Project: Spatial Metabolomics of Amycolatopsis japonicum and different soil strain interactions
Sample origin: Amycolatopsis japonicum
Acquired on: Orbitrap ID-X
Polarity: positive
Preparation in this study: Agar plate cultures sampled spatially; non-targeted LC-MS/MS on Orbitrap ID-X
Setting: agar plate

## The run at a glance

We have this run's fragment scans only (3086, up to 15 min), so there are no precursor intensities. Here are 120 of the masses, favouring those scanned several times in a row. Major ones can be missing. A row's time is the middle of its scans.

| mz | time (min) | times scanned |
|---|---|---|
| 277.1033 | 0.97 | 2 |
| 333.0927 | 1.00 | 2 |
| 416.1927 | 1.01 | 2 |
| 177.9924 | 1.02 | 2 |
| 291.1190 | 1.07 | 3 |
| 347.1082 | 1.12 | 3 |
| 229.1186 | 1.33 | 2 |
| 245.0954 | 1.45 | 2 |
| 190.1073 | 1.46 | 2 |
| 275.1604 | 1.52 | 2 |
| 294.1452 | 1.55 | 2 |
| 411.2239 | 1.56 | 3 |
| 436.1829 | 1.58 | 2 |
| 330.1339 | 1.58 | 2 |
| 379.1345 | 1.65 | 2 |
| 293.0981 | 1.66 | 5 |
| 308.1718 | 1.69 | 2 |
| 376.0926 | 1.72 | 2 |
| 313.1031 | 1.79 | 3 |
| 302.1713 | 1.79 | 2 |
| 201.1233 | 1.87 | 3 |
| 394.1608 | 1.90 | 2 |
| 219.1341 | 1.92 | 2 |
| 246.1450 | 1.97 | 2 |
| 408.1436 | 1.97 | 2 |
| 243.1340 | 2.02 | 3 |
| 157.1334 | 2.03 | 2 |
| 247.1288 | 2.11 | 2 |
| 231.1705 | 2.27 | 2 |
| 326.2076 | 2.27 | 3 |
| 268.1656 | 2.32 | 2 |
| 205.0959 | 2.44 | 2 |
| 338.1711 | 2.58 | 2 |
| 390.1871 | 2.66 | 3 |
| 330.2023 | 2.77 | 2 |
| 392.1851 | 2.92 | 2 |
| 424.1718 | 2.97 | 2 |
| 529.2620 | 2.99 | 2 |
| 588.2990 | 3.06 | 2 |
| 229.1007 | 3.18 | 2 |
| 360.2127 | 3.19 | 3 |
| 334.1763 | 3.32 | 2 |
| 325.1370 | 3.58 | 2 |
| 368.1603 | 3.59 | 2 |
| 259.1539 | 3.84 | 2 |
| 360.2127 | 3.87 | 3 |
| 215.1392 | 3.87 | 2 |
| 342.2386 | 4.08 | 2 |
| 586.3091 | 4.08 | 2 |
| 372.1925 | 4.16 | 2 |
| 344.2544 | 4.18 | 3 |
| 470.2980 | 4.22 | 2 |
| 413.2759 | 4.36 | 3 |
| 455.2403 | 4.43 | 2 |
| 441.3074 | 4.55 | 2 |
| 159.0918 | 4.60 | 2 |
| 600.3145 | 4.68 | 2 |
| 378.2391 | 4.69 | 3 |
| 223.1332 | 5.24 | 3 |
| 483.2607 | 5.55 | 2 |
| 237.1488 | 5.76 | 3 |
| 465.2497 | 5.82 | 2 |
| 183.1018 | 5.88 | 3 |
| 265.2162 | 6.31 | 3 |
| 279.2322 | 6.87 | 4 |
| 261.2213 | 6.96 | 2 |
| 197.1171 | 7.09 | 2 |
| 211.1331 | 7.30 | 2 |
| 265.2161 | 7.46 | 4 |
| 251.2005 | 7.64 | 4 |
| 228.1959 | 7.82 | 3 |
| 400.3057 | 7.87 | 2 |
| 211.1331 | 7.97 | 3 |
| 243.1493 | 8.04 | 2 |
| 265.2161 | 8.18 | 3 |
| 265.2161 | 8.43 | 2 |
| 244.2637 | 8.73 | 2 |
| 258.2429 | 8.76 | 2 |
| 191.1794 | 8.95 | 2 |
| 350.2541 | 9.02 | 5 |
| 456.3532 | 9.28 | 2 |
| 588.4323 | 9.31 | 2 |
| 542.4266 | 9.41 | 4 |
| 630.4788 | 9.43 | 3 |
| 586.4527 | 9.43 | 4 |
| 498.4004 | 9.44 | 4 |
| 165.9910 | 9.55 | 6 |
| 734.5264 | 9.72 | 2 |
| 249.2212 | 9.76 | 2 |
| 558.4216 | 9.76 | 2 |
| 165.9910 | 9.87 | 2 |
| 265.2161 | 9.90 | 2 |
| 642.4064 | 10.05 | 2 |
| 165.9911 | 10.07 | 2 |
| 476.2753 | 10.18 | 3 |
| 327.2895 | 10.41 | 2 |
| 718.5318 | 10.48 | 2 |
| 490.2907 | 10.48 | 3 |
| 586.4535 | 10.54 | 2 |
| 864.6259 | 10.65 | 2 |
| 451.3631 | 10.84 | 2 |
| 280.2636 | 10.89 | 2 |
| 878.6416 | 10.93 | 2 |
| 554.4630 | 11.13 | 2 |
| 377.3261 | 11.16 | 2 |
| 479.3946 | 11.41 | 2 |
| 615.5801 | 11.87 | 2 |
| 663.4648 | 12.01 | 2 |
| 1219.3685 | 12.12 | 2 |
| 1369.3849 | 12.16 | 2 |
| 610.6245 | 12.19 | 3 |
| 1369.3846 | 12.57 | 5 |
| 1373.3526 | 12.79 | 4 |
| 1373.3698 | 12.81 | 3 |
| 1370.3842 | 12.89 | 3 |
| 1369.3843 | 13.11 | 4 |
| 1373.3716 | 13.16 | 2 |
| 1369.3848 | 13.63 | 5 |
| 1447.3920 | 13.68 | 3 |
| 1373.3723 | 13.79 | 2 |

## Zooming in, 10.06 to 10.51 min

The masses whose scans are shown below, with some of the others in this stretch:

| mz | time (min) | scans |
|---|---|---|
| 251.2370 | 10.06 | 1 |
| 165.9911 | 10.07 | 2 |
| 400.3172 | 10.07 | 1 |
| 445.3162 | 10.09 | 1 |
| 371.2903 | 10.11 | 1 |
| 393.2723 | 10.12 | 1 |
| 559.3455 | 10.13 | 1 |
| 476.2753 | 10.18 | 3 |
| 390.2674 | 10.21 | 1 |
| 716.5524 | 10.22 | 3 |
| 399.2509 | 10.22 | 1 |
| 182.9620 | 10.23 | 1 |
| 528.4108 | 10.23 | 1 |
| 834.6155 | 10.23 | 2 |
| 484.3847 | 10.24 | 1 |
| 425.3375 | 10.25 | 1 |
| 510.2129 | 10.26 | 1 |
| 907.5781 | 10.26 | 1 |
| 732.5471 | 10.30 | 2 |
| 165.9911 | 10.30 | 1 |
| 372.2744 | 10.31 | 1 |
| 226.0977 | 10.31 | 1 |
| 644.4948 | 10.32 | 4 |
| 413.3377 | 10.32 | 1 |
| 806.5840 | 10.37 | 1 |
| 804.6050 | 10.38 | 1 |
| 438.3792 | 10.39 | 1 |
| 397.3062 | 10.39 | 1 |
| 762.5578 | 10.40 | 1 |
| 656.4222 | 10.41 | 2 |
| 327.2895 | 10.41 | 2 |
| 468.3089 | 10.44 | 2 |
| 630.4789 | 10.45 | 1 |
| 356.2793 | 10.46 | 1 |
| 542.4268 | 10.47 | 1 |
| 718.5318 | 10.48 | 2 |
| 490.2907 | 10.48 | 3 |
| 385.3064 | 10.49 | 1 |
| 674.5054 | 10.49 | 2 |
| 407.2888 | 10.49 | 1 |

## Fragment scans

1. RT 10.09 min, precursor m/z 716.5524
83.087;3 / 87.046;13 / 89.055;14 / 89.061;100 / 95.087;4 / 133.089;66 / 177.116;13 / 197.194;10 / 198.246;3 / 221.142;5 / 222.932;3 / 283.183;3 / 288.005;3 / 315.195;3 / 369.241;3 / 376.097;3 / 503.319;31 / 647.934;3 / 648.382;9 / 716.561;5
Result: Tentative composition C36H78NO12+. A better scan would help confirm this. Some main peaks are unassigned, so the spectrum may be mixed.

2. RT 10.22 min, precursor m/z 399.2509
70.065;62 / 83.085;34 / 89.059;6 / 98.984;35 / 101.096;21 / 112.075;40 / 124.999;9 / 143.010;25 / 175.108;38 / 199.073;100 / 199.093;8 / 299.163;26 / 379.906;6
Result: Fragments with one fitting formula: 112.075 C6H10NO+, 101.096 C6H13O+, 89.059 C4H9O2+, 83.085 C6H11+, 70.065 C4H8N+. Often a marker: 70.065 (proline immonium); isomers are possible.

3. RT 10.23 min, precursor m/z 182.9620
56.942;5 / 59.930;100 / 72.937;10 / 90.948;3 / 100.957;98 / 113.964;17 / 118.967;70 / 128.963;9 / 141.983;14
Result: Likely inorganic or metal-containing ion.

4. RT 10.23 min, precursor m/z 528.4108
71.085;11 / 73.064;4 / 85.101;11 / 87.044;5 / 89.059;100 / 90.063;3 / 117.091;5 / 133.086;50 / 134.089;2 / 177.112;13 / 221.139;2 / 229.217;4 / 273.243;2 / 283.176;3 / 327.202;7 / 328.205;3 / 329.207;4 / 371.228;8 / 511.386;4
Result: Tentatively CCCCCCCCCCOCCOCCOCCOCCOCCOCCOCCOCCO or a related isomer (C26H54O9, [M+NH4]+). Class: Organooxygen compounds.
Assigned peaks:
  m/z 71.085 C5H11+
  m/z 85.101 C6H13+
  m/z 87.044 C4H7O2+
  m/z 89.059 C4H9O2+
  m/z 117.091 C6H13O2+
  m/z 133.086 C6H13O3+
  m/z 177.112 C8H17O4+
  m/z 327.202 C14H31O8+
  m/z 371.228 C16H35O9+

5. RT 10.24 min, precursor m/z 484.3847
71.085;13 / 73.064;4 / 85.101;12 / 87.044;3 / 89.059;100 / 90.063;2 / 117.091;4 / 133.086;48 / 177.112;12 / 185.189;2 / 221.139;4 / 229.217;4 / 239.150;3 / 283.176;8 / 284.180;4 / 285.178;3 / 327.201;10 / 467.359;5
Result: Tentatively CCCCCCCCCCOCCOCCOCCOCCOCCOCCOCCO or a related isomer (C24H50O8, [M+NH4]+). Class: Organooxygen compounds.
Assigned peaks:
  m/z 71.085 C5H11+
  m/z 73.064 C4H9O+
  m/z 85.101 C6H13+
  m/z 89.059 C4H9O2+
  m/z 133.086 C6H13O3+
  m/z 177.112 C8H17O4+
  m/z 283.176 C12H27O7+
  m/z 327.201 C14H31O8+
  m/z 467.359 C24H51O8+ (NH3 lost)

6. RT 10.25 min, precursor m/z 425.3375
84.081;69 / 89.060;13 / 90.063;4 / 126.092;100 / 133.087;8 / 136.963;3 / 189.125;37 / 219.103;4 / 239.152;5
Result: C24H45N2O4+; most likely C24H44N2O4 as [M+H]+. No structure assigned. Class: Carboxylic acids and derivatives.
Assigned peaks:
  m/z 84.081 C5H10N+
  m/z 126.092 C7H12NO+

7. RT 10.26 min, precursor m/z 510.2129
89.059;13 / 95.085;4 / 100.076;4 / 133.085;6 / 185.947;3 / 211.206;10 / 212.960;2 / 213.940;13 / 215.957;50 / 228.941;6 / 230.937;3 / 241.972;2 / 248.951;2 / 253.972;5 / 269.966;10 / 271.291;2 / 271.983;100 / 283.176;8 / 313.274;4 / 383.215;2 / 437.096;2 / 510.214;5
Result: Fragments with one fitting formula: 133.085 C6H13O3+, 89.059 C4H9O2+.

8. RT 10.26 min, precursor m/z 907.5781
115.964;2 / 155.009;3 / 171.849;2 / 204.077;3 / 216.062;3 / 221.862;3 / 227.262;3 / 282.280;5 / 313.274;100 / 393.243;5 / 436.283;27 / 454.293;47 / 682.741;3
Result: Ion formula C42H89N2O14P2+; adduct and structure open. Class: Glycerophospholipids.
Assigned peaks:
  m/z 313.274 C19H37O3+

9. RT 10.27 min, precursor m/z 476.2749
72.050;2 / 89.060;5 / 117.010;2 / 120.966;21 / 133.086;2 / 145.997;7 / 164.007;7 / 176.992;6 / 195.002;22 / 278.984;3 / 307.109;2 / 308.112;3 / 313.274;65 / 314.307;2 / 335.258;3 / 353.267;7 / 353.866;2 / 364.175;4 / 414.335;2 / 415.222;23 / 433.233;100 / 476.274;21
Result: LPE 16:0, C21H44NO7P, [M+Na]+ (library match). Branching and the place of the chain on the backbone are not determined. Class: lysophosphatidylethanolamine.
Assigned peaks:
  m/z 145.997 C2H6NNaO3P+
  m/z 164.007 C2H8NNaO4P+
  m/z 176.992 C3H7NaO5P+
  m/z 195.002 C3H9NaO6P+
  m/z 313.274 C19H37O3+
  m/z 353.267 C19H38NaO4+
  m/z 415.222 C19H37NaO6P+ (C2H7NO lost)
  m/z 433.233 C19H39NaO7P+ (C2H5N lost)
  m/z 476.274 C21H44NNaO7P+ (precursor)

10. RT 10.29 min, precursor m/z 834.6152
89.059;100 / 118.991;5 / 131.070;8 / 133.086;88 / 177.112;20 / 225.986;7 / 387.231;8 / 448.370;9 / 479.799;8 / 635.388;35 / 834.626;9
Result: Tentatively CCCCCCCCCCCCCOCCOCCOCCOCCOCCOCCOCCOCCOCCOCCOCCOCCOCCOCCO or a related isomer (C41H84O15, [M+NH4]+). A better scan would help confirm this.
Assigned peaks:
  m/z 89.059 C4H9O2+
  m/z 131.070 C6H11O3+
  m/z 133.086 C6H13O3+
  m/z 177.112 C8H17O4+
  m/z 387.231 C27H31O2+

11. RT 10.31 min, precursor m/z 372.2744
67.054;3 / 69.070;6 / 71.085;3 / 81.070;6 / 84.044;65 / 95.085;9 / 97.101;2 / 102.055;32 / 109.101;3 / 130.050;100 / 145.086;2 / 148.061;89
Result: C20H38NO5+; most likely C20H37NO5 as [M+H]+. No structure assigned. Class: Carboxylic acids and derivatives.
Assigned peaks:
  m/z 69.070 C5H9+
  m/z 81.070 C6H9+
  m/z 84.044 C4H6NO+
  m/z 95.085 C7H11+
  m/z 102.055 C4H8NO2+
  m/z 130.050 C5H8NO3+
  m/z 148.061 C5H10NO4+
Structure candidates for C20H37NO5 [M+H]+, most likely first:
  2-(pentadecanoylamino)pentanedioic acid, CCCCCCCCCCCCCCC(=O)NC(CCC(=O)O)C(=O)O (in silico) 0.10
  something else 0.90

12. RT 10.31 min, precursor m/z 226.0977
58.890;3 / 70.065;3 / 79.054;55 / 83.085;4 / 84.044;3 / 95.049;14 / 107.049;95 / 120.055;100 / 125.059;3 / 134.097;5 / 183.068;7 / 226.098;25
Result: [M+H]+ of C13H11N3O: Drometrizole, Cc1ccc(O)c(-n2nc3ccccc3n2)c1. Class: Azoles.
Assigned peaks:
  m/z 79.054 C6H7+
  m/z 95.049 C6H7O+
  m/z 107.049 C7H7O+ (*c1cc(C)ccc1O)
  m/z 120.055 C6H6N3+ (*n1nc2ccccc2n1)
  m/z 226.098 C13H12N3O+ (precursor)
Structure candidates for C13H11N3O [M+H]+, most likely first:
  Drometrizole, Cc1ccc(O)c(-n2nc3ccccc3n2)c1 0.94
  something else 0.06

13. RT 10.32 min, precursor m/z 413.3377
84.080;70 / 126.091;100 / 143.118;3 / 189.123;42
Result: C23H45N2O4+; most likely C23H44N2O4 as [M+H]+. No structure assigned. Class: Carboxylic acids and derivatives.
Assigned peaks:
  m/z 84.080 C5H10N+
  m/z 126.091 C7H12NO+
  m/z 189.123 C8H17N2O3+
Structure candidates for C23H44N2O4 [M+H]+, most likely first:
  CCCCCCCCCCCCCCC(=O)NC(CCCCNC(C)=O)C(=O)O (in silico) 0.10
  CCCCCCCCCCCCCCC(=O)NCCCCC(NC(C)=O)C(=O)O (in silico) 0.07
  something else 0.83

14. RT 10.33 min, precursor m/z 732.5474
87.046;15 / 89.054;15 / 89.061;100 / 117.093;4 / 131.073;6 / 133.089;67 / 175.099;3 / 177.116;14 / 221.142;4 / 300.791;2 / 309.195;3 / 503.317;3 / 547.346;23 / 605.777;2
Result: Tentative composition C36H78NO13+. A better scan would help confirm this. Some main peaks are unassigned, so the spectrum may be mixed.

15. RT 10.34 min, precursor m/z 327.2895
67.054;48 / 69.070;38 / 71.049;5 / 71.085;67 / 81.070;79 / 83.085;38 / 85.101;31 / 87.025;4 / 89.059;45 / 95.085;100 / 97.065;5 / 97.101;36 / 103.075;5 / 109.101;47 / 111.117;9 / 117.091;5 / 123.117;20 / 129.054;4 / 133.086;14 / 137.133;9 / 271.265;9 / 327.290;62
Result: Tentatively the lipid MG 17:0 (C20H40O4, [M+H-H2O]+).
Assigned peaks:
  m/z 67.054 C5H7+
  m/z 69.070 C5H9+
  m/z 71.049 C4H7O+
  m/z 71.085 C5H11+
  m/z 81.070 C6H9+
  m/z 83.085 C6H11+
  m/z 85.101 C6H13+
  m/z 95.085 C7H11+
  m/z 97.065 C6H9O+
  m/z 97.101 C7H13+
  m/z 103.075 C5H11O2+
  m/z 109.101 C8H13+
  m/z 111.117 C8H15+
  m/z 117.091 C6H13O2+
  m/z 123.117 C9H15+
  m/z 129.054 C6H9O3+
  m/z 137.133 C10H17+
  m/z 327.290 C20H39O3+ (precursor)

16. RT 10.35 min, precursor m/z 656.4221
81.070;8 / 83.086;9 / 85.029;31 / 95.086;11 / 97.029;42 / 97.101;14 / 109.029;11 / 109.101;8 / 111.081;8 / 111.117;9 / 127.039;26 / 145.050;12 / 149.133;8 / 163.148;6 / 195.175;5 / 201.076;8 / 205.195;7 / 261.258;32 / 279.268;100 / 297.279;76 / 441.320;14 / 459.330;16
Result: C31H62NO13+; most likely C31H58O13 as [M+NH4]+. No structure assigned.
Assigned peaks:
  m/z 81.070 C6H9+
  m/z 83.086 C6H11+
  m/z 85.029 C4H5O2+
  m/z 95.086 C7H11+
  m/z 97.029 C5H5O2+
  m/z 97.101 C7H13+
  m/z 109.029 C6H5O2+
  m/z 109.101 C8H13+
  m/z 111.081 C7H11O+
  m/z 111.117 C8H15+
  m/z 127.039 C6H7O3+
  m/z 145.050 C6H9O4+
  m/z 149.133 C11H17+
  m/z 163.148 C12H19+
  m/z 195.175 C13H23O+
  m/z 201.076 C9H13O5+
  m/z 205.195 C15H25+
  m/z 261.258 C19H33+
  m/z 279.268 C19H35O+
  m/z 297.279 C19H37O2+
  m/z 459.330 C25H47O7+

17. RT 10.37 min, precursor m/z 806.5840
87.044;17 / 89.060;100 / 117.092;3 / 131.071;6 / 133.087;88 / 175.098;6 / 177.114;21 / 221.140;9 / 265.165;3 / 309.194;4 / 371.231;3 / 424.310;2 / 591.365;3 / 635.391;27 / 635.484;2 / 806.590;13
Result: Fragments with one fitting formula: 89.060 C4H9O2+, 87.044 C4H7O2+. Often a marker: 89.060 (polyethylene glycol unit); isomers are possible.

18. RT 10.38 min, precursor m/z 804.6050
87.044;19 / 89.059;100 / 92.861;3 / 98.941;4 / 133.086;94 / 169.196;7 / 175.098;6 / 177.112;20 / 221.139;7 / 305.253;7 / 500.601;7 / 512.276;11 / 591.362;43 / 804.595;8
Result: Tentative composition C40H86NO14+. Class: Organooxygen compounds.
Assigned peaks:
  m/z 87.044 C4H7O2+
  m/z 89.059 C4H9O2+
  m/z 133.086 C6H13O3+
  m/z 177.112 C8H17O4+
  m/z 221.139 C10H21O5+
  m/z 804.595 C40H86NO14+ (precursor)
Structure candidates for C40H82O14 [M+NH4]+, most likely first:
  CCCCCCCCCCCCCCOCCOCCOCCOCCOCCOCCOCCOCCOCCOCCOCCOCCOCCO 0.42
  something else 0.58

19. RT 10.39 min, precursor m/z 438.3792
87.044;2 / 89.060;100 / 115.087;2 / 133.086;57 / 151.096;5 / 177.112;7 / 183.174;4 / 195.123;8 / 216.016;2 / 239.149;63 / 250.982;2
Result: C23H52NO6+; most likely C23H48O6 as [M+NH4]+. No structure assigned. Class: Organooxygen compounds.
Assigned peaks:
  m/z 151.096 C6H15O4+
  m/z 195.123 C8H19O5+
  m/z 239.149 C10H23O6+
Structure candidates for C23H48O6 [M+NH4]+, most likely first:
  2-[2-[2-[2-(2-tridecoxyethoxy)ethoxy]ethoxy]ethoxy]ethanol, CCCCCCCCCCCCCOCCOCCOCCOCCOCCO 0.13
  CCCCCCCCCCCC(C)OCCOCCOCCOCCOCCO (in silico) 0.08
  CCCCCCCC(CCCCC)OCCOCCOCCOCCOCCO 0.03
  something else 0.76

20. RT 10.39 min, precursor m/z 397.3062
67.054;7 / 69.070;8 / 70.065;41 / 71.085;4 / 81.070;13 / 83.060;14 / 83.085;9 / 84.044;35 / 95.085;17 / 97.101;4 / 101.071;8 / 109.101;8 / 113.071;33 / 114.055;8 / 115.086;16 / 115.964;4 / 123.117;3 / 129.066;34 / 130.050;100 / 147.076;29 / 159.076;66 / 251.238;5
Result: Tentatively the lipid FA 17:1 amide of glutamine (C22H40N2O4, [M+H]+).
Assigned peaks:
  m/z 67.054 C5H7+
  m/z 69.070 C5H9+
  m/z 70.065 C4H8N+
  m/z 81.070 C6H9+
  m/z 83.060 C4H7N2+
  m/z 83.085 C6H11+
  m/z 84.044 C4H6NO+
  m/z 95.085 C7H11+
  m/z 97.101 C7H13+
  m/z 101.071 C4H9N2O+
  m/z 109.101 C8H13+
  m/z 113.071 C5H9N2O+
  m/z 114.055 C5H8NO2+
  m/z 115.086 C5H11N2O+
  m/z 129.066 C5H9N2O2+
  m/z 130.050 C5H8NO3+
  m/z 147.076 C5H11N2O3+
  m/z 159.076 C6H11N2O3+

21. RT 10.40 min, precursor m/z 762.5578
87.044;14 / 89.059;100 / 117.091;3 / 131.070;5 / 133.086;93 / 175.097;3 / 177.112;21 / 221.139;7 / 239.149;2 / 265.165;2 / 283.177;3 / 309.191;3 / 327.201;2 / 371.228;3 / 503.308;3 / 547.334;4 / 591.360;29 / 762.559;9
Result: Tentative composition C37H80NO14+. Class: Organooxygen compounds.
Assigned peaks:
  m/z 87.044 C4H7O2+
  m/z 89.059 C4H9O2+
  m/z 131.070 C6H11O3+
  m/z 133.086 C6H13O3+
  m/z 177.112 C8H17O4+
  m/z 221.139 C10H21O5+
  m/z 762.559 C37H80NO14+ (precursor)
Structure candidates for C37H76O14 [M+NH4]+, most likely first:
  CCCCCCCCCCCOCCOCCOCCOCCOCCOCCOCCOCCOCCOCCOCCOCCOCCO 0.49
  something else 0.51

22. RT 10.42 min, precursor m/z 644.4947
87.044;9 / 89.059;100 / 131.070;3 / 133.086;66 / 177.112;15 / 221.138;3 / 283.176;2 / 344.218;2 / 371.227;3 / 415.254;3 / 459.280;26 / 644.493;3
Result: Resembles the [M+NH4]+ spectrum of Polidocanol (CCCCCCCCCCCCOCCOCCOCCOCCOCCOCCOCCOCCOCCO, m/z 600.4681); the precursor differs by +C2H4O. Likely C32H66O11, observed as [M+NH4]+. The formula is firmer than the structure.
Assigned peaks:
  m/z 87.044 C4H7O2+
  m/z 89.059 C4H9O2+
  m/z 131.070 C6H11O3+
  m/z 133.086 C6H13O3+
  m/z 177.112 C8H17O4+
  m/z 221.138 C10H21O5+
  m/z 371.227 C16H35O9+
  m/z 415.254 C18H39O10+
  m/z 459.280 C20H43O11+
  m/z 644.493 C32H70NO11+ (precursor)

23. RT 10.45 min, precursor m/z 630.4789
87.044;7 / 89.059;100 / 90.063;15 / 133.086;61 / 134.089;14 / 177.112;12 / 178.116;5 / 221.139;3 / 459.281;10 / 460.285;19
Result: C31H68NO11+; most likely C31H64O11 as [M+NH4]+. No structure assigned. Class: Organooxygen compounds.
Assigned peaks:
  m/z 87.044 C4H7O2+
  m/z 89.059 C4H9O2+
  m/z 133.086 C6H13O3+
  m/z 177.112 C8H17O4+
Structure candidates for C31H64O11 [M+NH4]+, most likely first:
  CCCCCCCCCCCOCCOCCOCCOCCOCCOCCOCCOCCOCCOCCO 0.25
  CCCCCC(CCCCC)OCCOCCOCCOCCOCCOCCOCCOCCOCCOCCO 0.10
  CCCCCCCCCC(C)OCCOCCOCCOCCOCCOCCOCCOCCOCCOCCO (in silico) 0.03
  something else 0.62

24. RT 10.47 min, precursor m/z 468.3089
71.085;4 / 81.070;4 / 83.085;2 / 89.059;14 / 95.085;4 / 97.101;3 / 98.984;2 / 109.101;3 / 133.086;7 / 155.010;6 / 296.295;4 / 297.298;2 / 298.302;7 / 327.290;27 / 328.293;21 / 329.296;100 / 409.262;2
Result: Tentative composition C22H47NO7P+. Class: Glycerophospholipids.
Assigned peaks:
  m/z 81.070 C6H9+
  m/z 89.059 C4H9O2+
  m/z 95.085 C7H11+
  m/z 133.086 C6H13O3+
  m/z 155.010 C3H8O5P+
  m/z 296.295 C19H38NO+
  m/z 327.290 C20H39O3+

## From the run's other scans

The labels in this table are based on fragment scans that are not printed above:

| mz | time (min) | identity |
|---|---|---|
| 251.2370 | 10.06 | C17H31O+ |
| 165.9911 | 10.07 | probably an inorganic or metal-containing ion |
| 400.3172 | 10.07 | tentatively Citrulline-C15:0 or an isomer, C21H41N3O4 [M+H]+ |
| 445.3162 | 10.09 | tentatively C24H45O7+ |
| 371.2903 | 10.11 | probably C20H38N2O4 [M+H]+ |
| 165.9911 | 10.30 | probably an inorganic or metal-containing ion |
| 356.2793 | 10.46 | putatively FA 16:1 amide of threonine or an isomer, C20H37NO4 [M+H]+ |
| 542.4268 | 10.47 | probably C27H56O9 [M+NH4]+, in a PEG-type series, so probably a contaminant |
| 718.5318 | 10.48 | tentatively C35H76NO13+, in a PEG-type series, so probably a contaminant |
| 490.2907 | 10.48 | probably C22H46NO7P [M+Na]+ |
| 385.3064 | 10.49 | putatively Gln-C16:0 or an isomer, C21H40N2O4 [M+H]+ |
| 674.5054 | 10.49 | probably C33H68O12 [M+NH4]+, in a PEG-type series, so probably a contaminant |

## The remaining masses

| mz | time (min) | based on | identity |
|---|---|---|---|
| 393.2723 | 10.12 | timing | probably [M+Na]+ of the molecule that gives 371.2903 (C20H38N2O4) |
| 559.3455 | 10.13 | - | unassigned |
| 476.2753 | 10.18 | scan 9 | putatively LPE 16:0, C21H44NO7P [M+Na]+ |
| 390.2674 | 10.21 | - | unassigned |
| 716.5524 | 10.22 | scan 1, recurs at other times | tentatively C36H78NO12+ (the spectrum may be mixed) (perhaps background, or a peak's tail) |
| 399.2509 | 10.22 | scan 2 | unassigned |
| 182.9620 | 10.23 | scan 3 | probably an inorganic or metal-containing ion |
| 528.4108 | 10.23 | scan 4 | tentatively CCCCCCCCCCOCCOCCOCCOCCOCCOCCOCCOCCO or an isomer, C26H54O9 [M+NH4]+, usually a lab contaminant |
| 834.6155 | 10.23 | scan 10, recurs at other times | tentatively CCCCCCCCCCCCCOCCOCCOCCOCCOCCOCCOCCOCCOCCOCCOCCOCCOCCOCCO or an isomer, C41H84O15 [M+NH4]+, usually a lab contaminant (perhaps background, or a peak's tail) |
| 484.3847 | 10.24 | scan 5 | tentatively CCCCCCCCCCOCCOCCOCCOCCOCCOCCOCCO or an isomer, C24H50O8 [M+NH4]+, usually a lab contaminant |
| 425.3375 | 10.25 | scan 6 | probably C24H44N2O4 [M+H]+ |
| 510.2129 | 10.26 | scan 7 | unassigned |
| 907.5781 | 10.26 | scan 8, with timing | probably [2M+H]+ of the molecule that gives 476.2753 (putatively LPE 16:0) |
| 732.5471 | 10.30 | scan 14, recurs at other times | tentatively C36H78NO13+ (the spectrum may be mixed) (perhaps background, or a peak's tail) |
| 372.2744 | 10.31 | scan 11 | probably C20H37NO5 [M+H]+ |
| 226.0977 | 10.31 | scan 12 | Drometrizole, C13H11N3O [M+H]+, usually a lab contaminant |
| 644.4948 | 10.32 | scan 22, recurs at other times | probably C32H66O11 [M+NH4]+ (perhaps background, or a peak's tail) |
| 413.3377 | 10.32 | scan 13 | probably C23H44N2O4 [M+H]+ |
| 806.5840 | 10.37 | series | probably an ethoxylated polymer, in a series with steps of C2H4O |
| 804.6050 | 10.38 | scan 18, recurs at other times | tentatively C40H86NO14+ (perhaps background, or a peak's tail) |
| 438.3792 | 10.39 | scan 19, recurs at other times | probably C23H48O6 [M+NH4]+ (perhaps background, or a peak's tail) |
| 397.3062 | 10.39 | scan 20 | tentatively FA 17:1 amide of glutamine, C22H40N2O4 [M+H]+ |
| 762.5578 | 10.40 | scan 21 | tentatively C37H80NO14+, in a PEG-type series, so probably a contaminant |
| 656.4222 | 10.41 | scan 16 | probably C31H58O13 [M+NH4]+ |
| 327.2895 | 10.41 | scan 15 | tentatively MG 17:0, C20H40O4 [M+H-H2O]+ |
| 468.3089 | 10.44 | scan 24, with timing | probably [M+H]+ of the molecule that gives 490.2907 (C22H46NO7P) |
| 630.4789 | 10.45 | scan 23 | probably C31H64O11 [M+NH4]+, in a PEG-type series, so probably a contaminant |
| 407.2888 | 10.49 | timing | probably [M+Na]+ of the molecule that gives 385.3064 (putatively Gln-C16:0 or an isomer) |

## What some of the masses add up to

- At 10.11 min, 2 masses probably come from one molecule, C20H38N2O4: 371.2903 [M+H]+ and 393.2723 [M+Na]+.
- At 10.18 min, 2 masses probably come from one molecule, putatively LPE 16:0 (C21H44NO7P): 476.2753 [M+Na]+ and 907.5781 [2M+H]+.
- At 10.48 min, 2 masses probably come from one molecule, C22H46NO7P: 490.2907 [M+Na]+ and 468.3089 [M+H]+.
- At 10.49 min, 2 masses probably come from one molecule, putatively Gln-C16:0 or an isomer (C21H40N2O4): 385.3064 [M+H]+ and 407.2888 [M+Na]+.